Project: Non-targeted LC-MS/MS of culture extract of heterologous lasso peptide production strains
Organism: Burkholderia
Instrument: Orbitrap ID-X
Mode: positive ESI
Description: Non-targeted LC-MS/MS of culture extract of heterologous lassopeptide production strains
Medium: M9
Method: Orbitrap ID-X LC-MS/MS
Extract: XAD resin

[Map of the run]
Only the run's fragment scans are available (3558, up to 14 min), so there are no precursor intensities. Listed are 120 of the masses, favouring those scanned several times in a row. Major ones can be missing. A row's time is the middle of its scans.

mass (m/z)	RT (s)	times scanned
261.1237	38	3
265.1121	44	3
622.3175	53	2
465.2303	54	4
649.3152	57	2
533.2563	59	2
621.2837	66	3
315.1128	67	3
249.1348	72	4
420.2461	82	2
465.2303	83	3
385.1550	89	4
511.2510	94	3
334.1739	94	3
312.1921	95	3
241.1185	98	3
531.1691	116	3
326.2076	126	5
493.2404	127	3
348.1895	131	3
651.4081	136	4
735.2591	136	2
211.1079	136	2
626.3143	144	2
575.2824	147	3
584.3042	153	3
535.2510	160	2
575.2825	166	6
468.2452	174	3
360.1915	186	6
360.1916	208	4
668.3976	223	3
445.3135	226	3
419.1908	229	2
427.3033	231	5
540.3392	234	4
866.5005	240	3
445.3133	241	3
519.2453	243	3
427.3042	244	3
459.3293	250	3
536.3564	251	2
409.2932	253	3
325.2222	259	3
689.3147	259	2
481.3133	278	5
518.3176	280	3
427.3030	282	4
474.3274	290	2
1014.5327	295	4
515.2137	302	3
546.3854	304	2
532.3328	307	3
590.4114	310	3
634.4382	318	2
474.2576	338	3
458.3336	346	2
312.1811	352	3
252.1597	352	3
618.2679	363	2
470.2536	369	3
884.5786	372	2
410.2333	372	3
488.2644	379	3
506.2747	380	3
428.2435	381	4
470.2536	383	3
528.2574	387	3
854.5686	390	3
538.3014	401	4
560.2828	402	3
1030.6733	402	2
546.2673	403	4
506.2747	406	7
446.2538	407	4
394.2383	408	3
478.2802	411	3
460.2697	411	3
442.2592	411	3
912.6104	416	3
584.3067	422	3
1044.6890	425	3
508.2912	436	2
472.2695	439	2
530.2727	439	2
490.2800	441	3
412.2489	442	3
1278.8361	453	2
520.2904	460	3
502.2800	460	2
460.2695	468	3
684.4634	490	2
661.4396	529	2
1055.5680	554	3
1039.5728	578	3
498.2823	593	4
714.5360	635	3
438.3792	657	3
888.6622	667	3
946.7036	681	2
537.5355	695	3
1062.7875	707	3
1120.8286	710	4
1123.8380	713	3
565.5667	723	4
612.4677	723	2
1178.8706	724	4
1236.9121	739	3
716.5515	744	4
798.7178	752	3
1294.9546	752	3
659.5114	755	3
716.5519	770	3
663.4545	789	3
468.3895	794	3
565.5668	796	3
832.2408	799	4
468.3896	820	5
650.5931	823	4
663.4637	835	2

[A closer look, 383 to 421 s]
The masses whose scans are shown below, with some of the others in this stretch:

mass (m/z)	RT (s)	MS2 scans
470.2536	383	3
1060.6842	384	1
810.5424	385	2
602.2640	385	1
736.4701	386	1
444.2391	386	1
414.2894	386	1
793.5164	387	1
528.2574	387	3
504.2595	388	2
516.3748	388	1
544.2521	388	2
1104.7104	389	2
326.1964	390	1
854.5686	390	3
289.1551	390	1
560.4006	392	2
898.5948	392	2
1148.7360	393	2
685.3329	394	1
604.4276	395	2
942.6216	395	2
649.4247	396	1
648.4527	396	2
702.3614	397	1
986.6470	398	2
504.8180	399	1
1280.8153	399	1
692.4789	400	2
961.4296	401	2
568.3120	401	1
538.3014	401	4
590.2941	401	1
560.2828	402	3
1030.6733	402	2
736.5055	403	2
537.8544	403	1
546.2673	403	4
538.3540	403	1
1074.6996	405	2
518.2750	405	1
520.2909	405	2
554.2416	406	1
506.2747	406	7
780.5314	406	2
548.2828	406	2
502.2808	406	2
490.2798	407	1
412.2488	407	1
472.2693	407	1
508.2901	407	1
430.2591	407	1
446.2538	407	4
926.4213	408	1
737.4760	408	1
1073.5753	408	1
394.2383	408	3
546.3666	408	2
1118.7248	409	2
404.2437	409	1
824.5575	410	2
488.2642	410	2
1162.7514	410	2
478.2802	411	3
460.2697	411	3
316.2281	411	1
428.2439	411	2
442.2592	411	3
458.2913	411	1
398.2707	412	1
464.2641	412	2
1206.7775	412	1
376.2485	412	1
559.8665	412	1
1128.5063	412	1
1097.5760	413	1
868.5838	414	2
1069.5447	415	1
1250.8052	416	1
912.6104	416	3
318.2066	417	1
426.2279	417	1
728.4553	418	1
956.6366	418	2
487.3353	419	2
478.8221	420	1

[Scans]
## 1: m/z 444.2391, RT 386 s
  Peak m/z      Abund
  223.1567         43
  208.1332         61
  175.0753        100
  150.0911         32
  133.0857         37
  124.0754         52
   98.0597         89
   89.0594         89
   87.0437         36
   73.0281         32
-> The ion is C25H34NO6+. Confidence 0.93.
Fragment ions: 223.1567 = C13H21NO2+•; 208.1332 = C12H18NO2+; 175.0753 = C11H11O2+; 150.0911 = C9H12NO+; 124.0754 = C7H10NO+; 98.0597 = C5H8NO+; 87.0437 = C4H7O2+; 73.0281 = C3H5O2+

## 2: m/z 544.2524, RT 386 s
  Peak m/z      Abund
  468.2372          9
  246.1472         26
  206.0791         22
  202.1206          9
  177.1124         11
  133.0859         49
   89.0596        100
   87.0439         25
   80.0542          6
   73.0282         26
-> Likely formula C27H39NO9 ([M+Na]+, ion C27H39NNaO9+). A better scan would help confirm this. Confidence 0.90.
Fragment ions: 468.2372 = C27H34NO6+; 246.1472 = C13H21NNaO2+; 206.0791 = C9H13NNaO3+; 202.1206 = C11H17NNaO+; 177.1124 = C8H17O4+; 89.0596 = C4H9O2+; 87.0439 = C4H7O2+; 73.0282 = C3H5O2+

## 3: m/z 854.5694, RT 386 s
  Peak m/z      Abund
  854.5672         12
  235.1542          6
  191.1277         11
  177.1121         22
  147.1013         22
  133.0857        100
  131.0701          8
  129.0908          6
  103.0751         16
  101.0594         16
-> Best ion formula, uncertain: C39H84NO18+. Confidence 0.67.
Fragment ions: 854.5672 = C39H84NO18+ (precursor); 235.1542 = C11H23O5+; 191.1277 = C9H19O4+; 177.1121 = C8H17O4+; 147.1013 = C7H15O3+; 131.0701 = C6H11O3+; 129.0908 = C7H13O2+; 103.0751 = C5H11O2+; 101.0594 = C5H9O2+

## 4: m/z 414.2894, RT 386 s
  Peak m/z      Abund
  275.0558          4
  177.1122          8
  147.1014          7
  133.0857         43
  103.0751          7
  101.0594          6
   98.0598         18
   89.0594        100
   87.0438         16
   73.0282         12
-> Fragments with one fitting formula: 147.1014 C7H15O3+, 103.0751 C5H11O2+, 101.0594 C5H9O2+, 98.0598 C5H8NO+, 89.0594 C4H9O2+, 87.0438 C4H7O2+, 73.0282 C3H5O2+.

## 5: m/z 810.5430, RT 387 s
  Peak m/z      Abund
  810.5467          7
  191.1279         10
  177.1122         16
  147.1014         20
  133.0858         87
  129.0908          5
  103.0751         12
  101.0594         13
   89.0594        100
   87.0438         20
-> Fragments with one fitting formula: 147.1014 C7H15O3+, 103.0751 C5H11O2+, 101.0594 C5H9O2+, 89.0594 C4H9O2+, 87.0438 C4H7O2+.

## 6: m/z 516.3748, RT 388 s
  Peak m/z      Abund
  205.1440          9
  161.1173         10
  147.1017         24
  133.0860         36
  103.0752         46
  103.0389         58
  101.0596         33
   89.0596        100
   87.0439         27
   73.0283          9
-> Likely formula C24H50O10 ([M+NH4]+, ion C24H54NO10+). Confidence 0.95.
Fragment ions: 205.1440 = C10H21O4+; 161.1173 = C8H17O3+; 147.1017 = C7H15O3+; 103.0752 = C5H11O2+; 103.0389 = C4H7O3+; 101.0596 = C5H9O2+; 89.0596 = C4H9O2+; 87.0439 = C4H7O2+; 73.0283 = C3H5O2+

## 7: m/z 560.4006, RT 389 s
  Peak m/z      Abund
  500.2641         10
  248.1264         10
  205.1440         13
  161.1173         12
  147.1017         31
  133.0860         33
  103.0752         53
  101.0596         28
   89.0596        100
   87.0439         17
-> Likely formula C26H54O11 ([M+NH4]+, ion C26H58NO11+). Confidence 0.95. Likely class: Organooxygen compounds.
Fragment ions: 205.1440 = C10H21O4+; 161.1173 = C8H17O3+; 147.1017 = C7H15O3+; 103.0752 = C5H11O2+; 101.0596 = C5H9O2+; 89.0596 = C4H9O2+; 87.0439 = C4H7O2+

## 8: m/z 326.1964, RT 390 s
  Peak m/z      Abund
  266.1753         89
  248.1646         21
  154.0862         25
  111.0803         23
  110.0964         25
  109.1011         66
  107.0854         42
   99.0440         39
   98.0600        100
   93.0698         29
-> The ion is C17H28NO5+. Confidence 0.99.
Fragment ions: 266.1753 = C15H24NO3+; 248.1646 = C15H22NO2+; 154.0862 = C8H12NO2+; 111.0803 = C7H11O+; 110.0964 = C7H12N+; 109.1011 = C8H13+; 107.0854 = C8H11+; 99.0440 = C5H7O2+; 98.0600 = C5H8NO+; 93.0698 = C7H9+

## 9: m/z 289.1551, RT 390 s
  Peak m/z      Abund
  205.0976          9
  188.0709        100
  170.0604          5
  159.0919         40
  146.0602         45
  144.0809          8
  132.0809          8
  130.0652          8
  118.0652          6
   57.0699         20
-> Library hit: Trp-C5:0; C16H20N2O3; [M+H]+; CCCCC(=O)NC(Cc1c[nH]c2ccccc12)C(=O)O.
Fragment ions: 205.0976 = C11H13N2O2+ (piece *NC(Cc1c[nH]c2ccccc12)C(=O)O); 188.0709 = C11H10NO2+ (piece *C(Cc1c[nH]c2ccccc12)C(=O)O); 170.0604 = C11H8NO+; 159.0919 = C10H11N2+ tryptophan immonium; 146.0602 = C9H8NO+; 144.0809 = C10H10N+; 132.0809 = C9H10N+ (piece *Cc1c[nH]c2ccccc12); 130.0652 = C9H8N+ indolylmethyl (quinolinium); 118.0652 = C8H8N+ (piece *c1c[nH]c2ccccc12); 57.0699 = C4H9+ (piece *CCCC)

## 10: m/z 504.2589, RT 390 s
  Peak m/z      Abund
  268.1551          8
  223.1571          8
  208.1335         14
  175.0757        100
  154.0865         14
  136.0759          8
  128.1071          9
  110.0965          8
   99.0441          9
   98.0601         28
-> The ion is C27H38NO8+. Confidence 0.94.
Fragment ions: 268.1551 = C14H22NO4+; 208.1335 = C12H18NO2+; 175.0757 = C11H11O2+; 154.0865 = C8H12NO2+; 136.0759 = C8H10NO+; 128.1071 = C7H14NO+; 110.0965 = C7H12N+; 99.0441 = C5H7O2+; 98.0601 = C5H8NO+

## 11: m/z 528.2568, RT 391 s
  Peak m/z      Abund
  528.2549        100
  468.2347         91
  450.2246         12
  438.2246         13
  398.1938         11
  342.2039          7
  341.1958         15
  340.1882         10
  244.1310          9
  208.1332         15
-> Likely formula C27H39NO8 ([M+Na]+, ion C27H39NNaO8+). Confidence 1.00.
Fragment ions: 528.2549 = C27H39NNaO8+ (precursor); 468.2347 = C25H35NNaO6+; 450.2246 = C25H33NNaO5+; 438.2246 = C24H33NNaO5+; 398.1938 = C21H29NNaO5+; 342.2039 = C19H29NNaO3+; 341.1958 = C18H29O6+; 340.1882 = C19H27NNaO3+; 244.1310 = C13H19NNaO2+; 208.1332 = C12H18NO2+

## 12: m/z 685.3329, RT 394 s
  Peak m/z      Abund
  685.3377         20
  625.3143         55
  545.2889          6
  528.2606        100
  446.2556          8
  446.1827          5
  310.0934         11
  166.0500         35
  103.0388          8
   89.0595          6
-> Fragments with one fitting formula: 103.0388 C4H7O3+, 89.0595 C4H9O2+.

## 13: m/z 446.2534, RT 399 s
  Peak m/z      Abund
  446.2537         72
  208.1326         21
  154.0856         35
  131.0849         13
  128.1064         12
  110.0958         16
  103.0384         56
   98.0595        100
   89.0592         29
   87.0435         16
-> The ion is C25H36NO6+. Confidence 0.99.
Fragment ions: 446.2537 = C25H36NO6+ (precursor); 208.1326 = C12H18NO2+; 154.0856 = C8H12NO2+; 131.0849 = C10H11+; 128.1064 = C7H14NO+; 110.0958 = C7H12N+; 103.0384 = C4H7O3+; 98.0595 = C5H8NO+; 87.0435 = C4H7O2+

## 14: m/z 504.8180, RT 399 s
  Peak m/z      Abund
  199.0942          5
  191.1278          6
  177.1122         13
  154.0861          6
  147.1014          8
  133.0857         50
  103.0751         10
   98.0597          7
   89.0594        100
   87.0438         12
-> Fragments with one fitting formula: 154.0861 C8H12NO2+, 147.1014 C7H15O3+, 103.0751 C5H11O2+, 98.0597 C5H8NO+, 89.0594 C4H9O2+, 87.0438 C4H7O2+.

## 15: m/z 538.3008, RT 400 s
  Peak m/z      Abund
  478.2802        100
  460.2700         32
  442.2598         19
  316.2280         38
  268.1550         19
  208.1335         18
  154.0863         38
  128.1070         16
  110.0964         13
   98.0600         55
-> Likely formula C28H43NO9 ([M+H]+, ion C28H44NO9+). Confidence 0.95.
Candidates for C28H43NO9 [M+H]+, with the chance of each: CC(=O)OC(C)C=CC(=O)NC1CC(C)C(CC=C(C)C=CC2CC(O)(CO)CC(CC(=O)O)O2)OC1C (in silico): 0.06; CCC(=O)OC(C)C=CC(=O)NC1CC(C)C(CC=C(C)C=CC2OC(C)(O)C(O)C3(CO3)C2O)OC1C: 0.06; CC(=O)OC(C)C=CC(=O)NC1CC(C)C(CC=C(C)C=CC2OC(CC(=O)O)CC(CO)C2O)OC1C: 0.04; not listed: 0.84
Fragment ions: 478.2802 = C26H40NO7+; 460.2700 = C26H38NO6+; 442.2598 = C26H36NO5+; 268.1550 = C14H22NO4+; 208.1335 = C12H18NO2+; 154.0863 = C8H12NO2+; 128.1070 = C7H14NO+; 110.0964 = C7H12N+; 98.0600 = C5H8NO+

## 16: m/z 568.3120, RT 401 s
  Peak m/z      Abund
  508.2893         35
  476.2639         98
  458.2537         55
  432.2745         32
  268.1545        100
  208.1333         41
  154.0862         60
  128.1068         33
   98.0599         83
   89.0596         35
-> The ion is C29H46NO10+. Confidence 1.00.
Fragment ions: 508.2893 = C27H42NO8+; 476.2639 = C26H38NO7+; 458.2537 = C26H36NO6+; 432.2745 = C25H38NO5+; 268.1545 = C14H22NO4+; 208.1333 = C12H18NO2+; 154.0862 = C8H12NO2+; 128.1068 = C7H14NO+; 98.0599 = C5H8NO+; 89.0596 = C4H9O2+

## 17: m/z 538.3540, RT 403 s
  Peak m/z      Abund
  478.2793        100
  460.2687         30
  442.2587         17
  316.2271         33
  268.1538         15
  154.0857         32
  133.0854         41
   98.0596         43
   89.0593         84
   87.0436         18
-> Fragments with one fitting formula: 154.0857 C8H12NO2+, 98.0596 C5H8NO+, 89.0593 C4H9O2+, 87.0436 C4H7O2+.

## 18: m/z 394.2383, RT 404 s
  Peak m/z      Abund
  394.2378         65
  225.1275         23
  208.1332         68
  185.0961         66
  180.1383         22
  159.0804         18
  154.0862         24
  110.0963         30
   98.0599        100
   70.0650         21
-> The ion is C25H32NO3+. Another ion of the same compound would help confirm this. Confidence 0.94.
Fragment ions: 394.2378 = C25H32NO3+ (precursor); 225.1275 = C16H17O+; 208.1332 = C12H18NO2+; 185.0961 = C13H13O+; 180.1383 = C11H18NO+; 159.0804 = C11H11O+; 154.0862 = C8H12NO2+; 110.0963 = C7H12N+; 98.0599 = C5H8NO+; 70.0650 = C4H8N+

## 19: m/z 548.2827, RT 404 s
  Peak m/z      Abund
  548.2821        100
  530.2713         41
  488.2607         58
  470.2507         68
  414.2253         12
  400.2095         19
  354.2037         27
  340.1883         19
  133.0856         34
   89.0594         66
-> Tentatively Spliceostatin H, CC(=O)OC(C)C=CC(=O)NC1CC(C)C(CC=C(C)C=CC2OC(C)(O)CC(O)(CO)C2O)OC1C or a related isomer (C27H43NO9, [M+Na]+). Confidence 0.50.
Candidates for C27H43NO9 [M+Na]+, with the chance of each: Spliceostatin H, CC(=O)OC(C)C=CC(=O)NC1CC(C)C(CC=C(C)C=CC2OC(C)(O)CC(O)(CO)C2O)OC1C: 0.11; CC(=O)OC(C)C=CC(=O)NC1CC(C)C(CC=C(C)CCC2OC(C)(O)C(O)C3(CO3)C2O)OC1C: 0.04; not listed: 0.85
Fragment ions: 548.2821 = C27H43NNaO9+ (precursor); 530.2713 = C27H41NNaO8+; 488.2607 = C25H39NNaO7+; 470.2507 = C25H37NNaO6+; 414.2253 = C22H33NNaO5+; 400.2095 = C21H31NNaO5+; 354.2037 = C20H29NNaO3+; 340.1883 = C19H27NNaO3+; 89.0594 = C4H9O2+

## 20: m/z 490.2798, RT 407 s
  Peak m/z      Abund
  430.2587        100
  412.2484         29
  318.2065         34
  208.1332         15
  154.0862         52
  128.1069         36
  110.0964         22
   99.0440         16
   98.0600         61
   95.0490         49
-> The ion is C27H40NO7+. Confidence 1.00.
Fragment ions: 430.2587 = C25H36NO5+; 412.2484 = C25H34NO4+; 318.2065 = C19H28NO3+; 208.1332 = C12H18NO2+; 154.0862 = C8H12NO2+; 128.1069 = C7H14NO+; 110.0964 = C7H12N+; 99.0440 = C5H7O2+; 98.0600 = C5H8NO+; 95.0490 = C6H7O+

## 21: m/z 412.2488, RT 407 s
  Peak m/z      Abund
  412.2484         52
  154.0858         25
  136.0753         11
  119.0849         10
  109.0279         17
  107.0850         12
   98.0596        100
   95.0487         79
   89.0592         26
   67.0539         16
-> The ion is C25H34NO4+. May be an in-source fragment. Confidence 0.98.
Fragment ions: 412.2484 = C25H34NO4+ (precursor); 154.0858 = C8H12NO2+; 136.0753 = C8H10NO+; 119.0849 = C9H11+; 109.0279 = C6H5O2+; 107.0850 = C8H11+; 98.0596 = C5H8NO+; 95.0487 = C6H7O+; 67.0539 = C5H7+

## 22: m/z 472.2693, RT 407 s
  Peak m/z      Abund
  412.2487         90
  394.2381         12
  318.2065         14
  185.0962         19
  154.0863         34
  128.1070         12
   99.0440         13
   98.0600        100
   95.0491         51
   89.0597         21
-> The ion is C27H38NO6+. Confidence 1.00.
Candidates, with the chance of each: CC(=O)OC(C)C=CC(=O)NC1CC(C)C(CC=C(C)C=CC2OC(C)(O)CC3(CO3)C2O)OC1C as [M+H-2H2O]+: 0.09; C=C1CC2(CO2)C(O)C(C=CC(C)=CCC2OC(C)C(NC(=O)C=CC(C)OC(C)=O)CC2C)O1 as [M+H-H2O]+: 0.08; not listed: 0.83
Fragment ions: 412.2487 = C25H34NO4+; 394.2381 = C25H32NO3+; 318.2065 = C19H28NO3+; 185.0962 = C13H13O+; 154.0863 = C8H12NO2+; 128.1070 = C7H14NO+; 99.0440 = C5H7O2+; 98.0600 = C5H8NO+; 95.0491 = C6H7O+

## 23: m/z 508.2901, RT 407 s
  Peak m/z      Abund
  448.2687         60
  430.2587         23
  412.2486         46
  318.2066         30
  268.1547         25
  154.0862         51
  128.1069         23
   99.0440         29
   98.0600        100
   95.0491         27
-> C27H41NO8, [M+H]+: CC(=O)OC(C)C=CC(=O)NC1CC(C)C(CC=C(C)C=CC2OC(C)(O)CC3(CO3)C2O)OC1C or an isomer (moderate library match).
Fragment ions: 448.2687 = C25H38NO6+; 430.2587 = C25H36NO5+; 412.2486 = C25H34NO4+; 318.2066 = C19H28NO3+; 268.1547 = C14H22NO4+; 154.0862 = C8H12NO2+; 128.1069 = C7H14NO+; 99.0440 = C5H7O2+; 98.0600 = C5H8NO+; 95.0491 = C6H7O+

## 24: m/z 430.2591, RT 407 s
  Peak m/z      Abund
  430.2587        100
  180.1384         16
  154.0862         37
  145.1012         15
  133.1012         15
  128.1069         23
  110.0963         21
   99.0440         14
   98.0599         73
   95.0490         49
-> The ion is C25H36NO5+. Confidence 1.00.
Fragment ions: 430.2587 = C25H36NO5+ (precursor); 180.1384 = C11H18NO+; 154.0862 = C8H12NO2+; 145.1012 = C11H13+; 128.1069 = C7H14NO+; 110.0963 = C7H12N+; 99.0440 = C5H7O2+; 98.0599 = C5H8NO+; 95.0490 = C6H7O+

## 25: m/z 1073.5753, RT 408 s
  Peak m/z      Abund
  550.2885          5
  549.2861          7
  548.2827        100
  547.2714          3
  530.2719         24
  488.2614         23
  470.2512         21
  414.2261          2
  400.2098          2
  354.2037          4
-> Appears at about the same time as scan 19, and together they fit one molecule, C27H43NO9, as [M+Na]+ there and [2M+Na]+ here. So this ion is probably C54H86N2NaO18+.

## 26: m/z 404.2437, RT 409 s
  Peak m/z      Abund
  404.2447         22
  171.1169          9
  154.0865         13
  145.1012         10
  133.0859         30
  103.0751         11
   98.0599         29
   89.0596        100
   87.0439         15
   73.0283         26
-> Best ion formula, uncertain: C23H34NO5+. Confidence 0.78.
Fragment ions: 404.2447 = C23H34NO5+ (precursor); 171.1169 = C13H15+; 154.0865 = C8H12NO2+; 145.1012 = C11H13+; 103.0751 = C5H11O2+; 98.0599 = C5H8NO+; 87.0439 = C4H7O2+; 73.0283 = C3H5O2+

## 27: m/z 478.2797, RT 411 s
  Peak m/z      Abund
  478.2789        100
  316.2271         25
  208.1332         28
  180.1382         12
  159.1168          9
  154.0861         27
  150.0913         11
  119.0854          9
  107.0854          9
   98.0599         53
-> The ion is C26H40NO7+. Confidence 0.99.
Fragment ions: 478.2789 = C26H40NO7+ (precursor); 316.2271 = C20H30NO2+; 208.1332 = C12H18NO2+; 180.1382 = C11H18NO+; 159.1168 = C12H15+; 154.0861 = C8H12NO2+; 150.0913 = C9H12NO+; 119.0854 = C9H11+; 107.0854 = C8H11+; 98.0599 = C5H8NO+

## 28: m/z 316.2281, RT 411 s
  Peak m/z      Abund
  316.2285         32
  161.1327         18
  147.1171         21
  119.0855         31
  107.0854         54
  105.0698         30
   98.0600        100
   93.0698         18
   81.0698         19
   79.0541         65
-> Best ion formula, uncertain: C20H30NO2+. Confidence 0.72.
Fragment ions: 316.2285 = C20H30NO2+ (precursor); 161.1327 = C12H17+; 147.1171 = C11H15+; 119.0855 = C9H11+; 107.0854 = C8H11+; 105.0698 = C8H9+; 98.0600 = C5H8NO+; 93.0698 = C7H9+; 81.0698 = C6H9+; 79.0541 = C6H7+

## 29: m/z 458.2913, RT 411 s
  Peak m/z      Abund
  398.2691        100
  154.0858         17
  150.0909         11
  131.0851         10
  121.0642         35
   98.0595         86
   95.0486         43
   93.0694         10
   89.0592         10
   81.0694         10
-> The ion is C27H40NO5+. Confidence 1.00.
Fragment ions: 398.2691 = C25H36NO3+; 154.0858 = C8H12NO2+; 150.0909 = C9H12NO+; 131.0851 = C10H11+; 121.0642 = C8H9O+; 98.0595 = C5H8NO+; 95.0486 = C6H7O+; 93.0694 = C7H9+; 81.0694 = C6H9+

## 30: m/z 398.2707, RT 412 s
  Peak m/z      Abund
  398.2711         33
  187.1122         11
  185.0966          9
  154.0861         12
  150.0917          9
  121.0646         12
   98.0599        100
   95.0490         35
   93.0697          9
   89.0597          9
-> Best ion formula, uncertain: C25H36NO3+. Confidence 0.56.
Fragment ions: 398.2711 = C25H36NO3+ (precursor); 187.1122 = C13H15O+; 185.0966 = C13H13O+; 154.0861 = C8H12NO2+; 150.0917 = C9H12NO+; 121.0646 = C8H9O+; 98.0599 = C5H8NO+; 95.0490 = C6H7O+; 93.0697 = C7H9+

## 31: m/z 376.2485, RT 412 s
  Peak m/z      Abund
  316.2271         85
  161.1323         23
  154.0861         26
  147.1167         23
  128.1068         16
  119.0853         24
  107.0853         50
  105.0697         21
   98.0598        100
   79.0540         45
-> The ion is C22H34NO4+. Confidence 1.00.
Fragment ions: 316.2271 = C20H30NO2+; 161.1323 = C12H17+; 154.0861 = C8H12NO2+; 147.1167 = C11H15+; 128.1068 = C7H14NO+; 119.0853 = C9H11+; 107.0853 = C8H11+; 105.0697 = C8H9+; 98.0598 = C5H8NO+; 79.0540 = C6H7+

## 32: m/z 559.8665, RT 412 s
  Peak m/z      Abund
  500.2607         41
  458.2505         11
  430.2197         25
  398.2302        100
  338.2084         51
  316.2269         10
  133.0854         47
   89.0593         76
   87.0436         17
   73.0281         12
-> Fragments with one fitting formula: 89.0593 C4H9O2+, 87.0436 C4H7O2+, 73.0281 C3H5O2+.

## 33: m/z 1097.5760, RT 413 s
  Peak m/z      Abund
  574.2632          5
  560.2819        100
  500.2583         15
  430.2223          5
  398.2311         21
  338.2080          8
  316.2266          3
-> The ion is C56H86N2NaO18+. Another ion of the same compound would help confirm this. Some main peaks are unassigned, so the spectrum may be mixed.

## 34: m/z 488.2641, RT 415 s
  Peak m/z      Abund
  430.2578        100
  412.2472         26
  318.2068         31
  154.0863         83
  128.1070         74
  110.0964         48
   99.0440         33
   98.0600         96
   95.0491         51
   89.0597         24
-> The ion is C27H38NO7+. Confidence 0.99.
Fragment ions: 430.2578 = C25H36NO5+; 412.2472 = C25H34NO4+; 318.2068 = C19H28NO3+; 154.0863 = C8H12NO2+; 128.1070 = C7H14NO+; 110.0964 = C7H12N+; 99.0440 = C5H7O2+; 98.0600 = C5H8NO+; 95.0491 = C6H7O+

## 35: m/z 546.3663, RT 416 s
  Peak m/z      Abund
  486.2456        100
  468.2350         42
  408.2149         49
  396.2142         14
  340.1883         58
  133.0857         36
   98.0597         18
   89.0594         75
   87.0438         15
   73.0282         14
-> Fragments with one fitting formula: 98.0597 C5H8NO+, 89.0594 C4H9O2+, 87.0438 C4H7O2+, 73.0282 C3H5O2+.

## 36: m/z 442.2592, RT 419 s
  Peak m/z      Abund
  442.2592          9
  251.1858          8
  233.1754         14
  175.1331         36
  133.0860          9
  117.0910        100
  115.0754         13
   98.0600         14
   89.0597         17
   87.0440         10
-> The ion is C26H36NO5+. Another ion of the same compound would help confirm this. Confidence 0.98.
Fragment ions: 442.2592 = C26H36NO5+ (precursor); 251.1858 = C12H27O5+; 233.1754 = C12H25O4+; 175.1331 = C9H19O3+; 117.0910 = C6H13O2+; 115.0754 = C6H11O2+; 98.0600 = C5H8NO+; 87.0440 = C4H7O2+

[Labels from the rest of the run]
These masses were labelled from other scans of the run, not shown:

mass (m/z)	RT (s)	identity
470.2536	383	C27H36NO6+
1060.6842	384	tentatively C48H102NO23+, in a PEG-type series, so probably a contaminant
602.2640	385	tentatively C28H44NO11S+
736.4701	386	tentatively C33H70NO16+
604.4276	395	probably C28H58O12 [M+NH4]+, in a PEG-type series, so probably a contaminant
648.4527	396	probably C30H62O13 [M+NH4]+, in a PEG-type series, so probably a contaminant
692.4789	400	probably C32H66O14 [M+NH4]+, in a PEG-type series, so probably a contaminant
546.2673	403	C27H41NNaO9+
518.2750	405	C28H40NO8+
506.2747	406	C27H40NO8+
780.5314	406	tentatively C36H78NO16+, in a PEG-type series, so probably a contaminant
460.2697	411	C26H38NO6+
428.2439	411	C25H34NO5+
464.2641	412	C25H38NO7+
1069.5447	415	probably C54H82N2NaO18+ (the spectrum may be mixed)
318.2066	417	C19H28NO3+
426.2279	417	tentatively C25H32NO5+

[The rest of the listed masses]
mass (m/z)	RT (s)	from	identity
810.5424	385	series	probably an ethoxylated polymer, one of a series 44.026 Da apart in neutral mass
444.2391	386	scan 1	C25H34NO6+
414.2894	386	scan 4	unknown
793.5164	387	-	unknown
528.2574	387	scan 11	probably C27H39NO8 [M+Na]+
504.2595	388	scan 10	C27H38NO8+
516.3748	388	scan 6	probably C24H50O10 [M+NH4]+, in a PEG-type series, so probably a contaminant
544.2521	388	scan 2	probably C27H39NO9 [M+Na]+
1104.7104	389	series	probably an ethoxylated polymer, one of a series 44.026 Da apart in neutral mass
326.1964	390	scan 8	C17H28NO5+
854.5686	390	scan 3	tentatively C39H84NO18+, in a PEG-type series, so probably a contaminant
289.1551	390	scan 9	putatively Trp-C5:0, C16H20N2O3 [M+H]+
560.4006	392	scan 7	probably C26H54O11 [M+NH4]+, in a PEG-type series, so probably a contaminant
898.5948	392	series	probably an ethoxylated polymer, one of a series 44.026 Da apart in neutral mass
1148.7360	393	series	probably an ethoxylated polymer, one of a series 44.026 Da apart in neutral mass
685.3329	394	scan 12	unknown
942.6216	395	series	probably an ethoxylated polymer, one of a series 44.026 Da apart in neutral mass
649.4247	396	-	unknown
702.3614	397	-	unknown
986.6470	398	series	probably an ethoxylated polymer, one of a series 44.026 Da apart in neutral mass
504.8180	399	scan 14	unknown
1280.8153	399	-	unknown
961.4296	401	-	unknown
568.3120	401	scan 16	C29H46NO10+
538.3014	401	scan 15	probably C28H43NO9 [M+H]+
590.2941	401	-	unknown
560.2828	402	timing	probably [M+Na]+ of the molecule that gives 538.3014 (C28H43NO9)
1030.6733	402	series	probably an ethoxylated polymer, one of a series 44.026 Da apart in neutral mass
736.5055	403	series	probably an ethoxylated polymer, one of a series 44.026 Da apart in neutral mass
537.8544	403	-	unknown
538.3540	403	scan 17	unknown
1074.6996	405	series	probably an ethoxylated polymer, one of a series 44.026 Da apart in neutral mass
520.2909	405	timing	probably [M+H-H2O]+ of the molecule that gives 538.3014 (C28H43NO9)
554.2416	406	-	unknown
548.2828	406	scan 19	tentatively Spliceostatin H or an isomer, C27H43NO9 [M+Na]+
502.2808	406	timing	probably [M+H-2H2O]+ of the molecule that gives 538.3014 (C28H43NO9)
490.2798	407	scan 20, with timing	probably [M+H-H2O]+ of the molecule that gives 508.2901 (C27H41NO8)
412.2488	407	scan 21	C25H34NO4+
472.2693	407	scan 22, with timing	probably [M+H-2H2O]+ of the molecule that gives 508.2901 (C27H41NO8)
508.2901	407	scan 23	tentatively CC(=O)OC(C)C=CC(=O)NC1CC(C)C(CC=C(C)C=CC2OC(C)(O)CC3(CO3)C2O)OC1C or an isomer, C27H41NO8 [M+H]+
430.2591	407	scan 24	C25H36NO5+
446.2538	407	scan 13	C25H36NO6+
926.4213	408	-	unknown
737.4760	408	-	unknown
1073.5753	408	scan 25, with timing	probably [2M+Na]+ of the molecule that gives 548.2828 (tentatively Spliceostatin H or an isomer)
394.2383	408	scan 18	probably C25H32NO3+
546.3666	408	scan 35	unknown
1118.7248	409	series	probably an ethoxylated polymer, one of a series 44.026 Da apart in neutral mass
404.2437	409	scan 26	tentatively C23H34NO5+
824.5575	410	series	probably an ethoxylated polymer, one of a series 44.026 Da apart in neutral mass
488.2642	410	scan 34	C27H38NO7+
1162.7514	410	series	probably an ethoxylated polymer, one of a series 44.026 Da apart in neutral mass
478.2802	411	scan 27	C26H40NO7+
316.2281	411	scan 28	tentatively C20H30NO2+
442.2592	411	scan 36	probably C26H36NO5+
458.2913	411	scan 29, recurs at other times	C27H40NO5+ (perhaps background, or a peak's tail)
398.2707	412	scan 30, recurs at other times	tentatively C25H36NO3+ (perhaps background, or a peak's tail)
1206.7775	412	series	probably an ethoxylated polymer, one of a series 44.026 Da apart in neutral mass
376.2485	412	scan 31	C22H34NO4+
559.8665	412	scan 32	unknown
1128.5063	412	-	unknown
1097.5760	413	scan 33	probably C56H86N2NaO18+ (the spectrum may be mixed)
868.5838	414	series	probably an ethoxylated polymer, one of a series 44.026 Da apart in neutral mass
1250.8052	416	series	probably an ethoxylated polymer, one of a series 44.026 Da apart in neutral mass
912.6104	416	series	probably an ethoxylated polymer, one of a series 44.026 Da apart in neutral mass
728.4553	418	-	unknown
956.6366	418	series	probably an ethoxylated polymer, one of a series 44.026 Da apart in neutral mass
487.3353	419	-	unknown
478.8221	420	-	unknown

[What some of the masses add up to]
- At 401 s, 4 masses probably come from one molecule, C28H43NO9: 538.3014 [M+H]+, 560.2828 [M+Na]+, 520.2909 [M+H-H2O]+ and 502.2808 [M+H-2H2O]+.
- At 406 s, 2 masses probably come from one molecule, tentatively Spliceostatin H or an isomer (C27H43NO9): 548.2828 [M+Na]+ and 1073.5753 [2M+Na]+.
- At 407 s, 3 masses probably come from one molecule, tentatively CC(=O)OC(C)C=CC(=O)NC1CC(C)C(CC=C(C)C=CC2OC(C)(O)CC3(CO3)C2O)OC1C or an isomer (C27H41NO8): 508.2901 [M+H]+, 490.2798 [M+H-H2O]+ and 472.2693 [M+H-2H2O]+.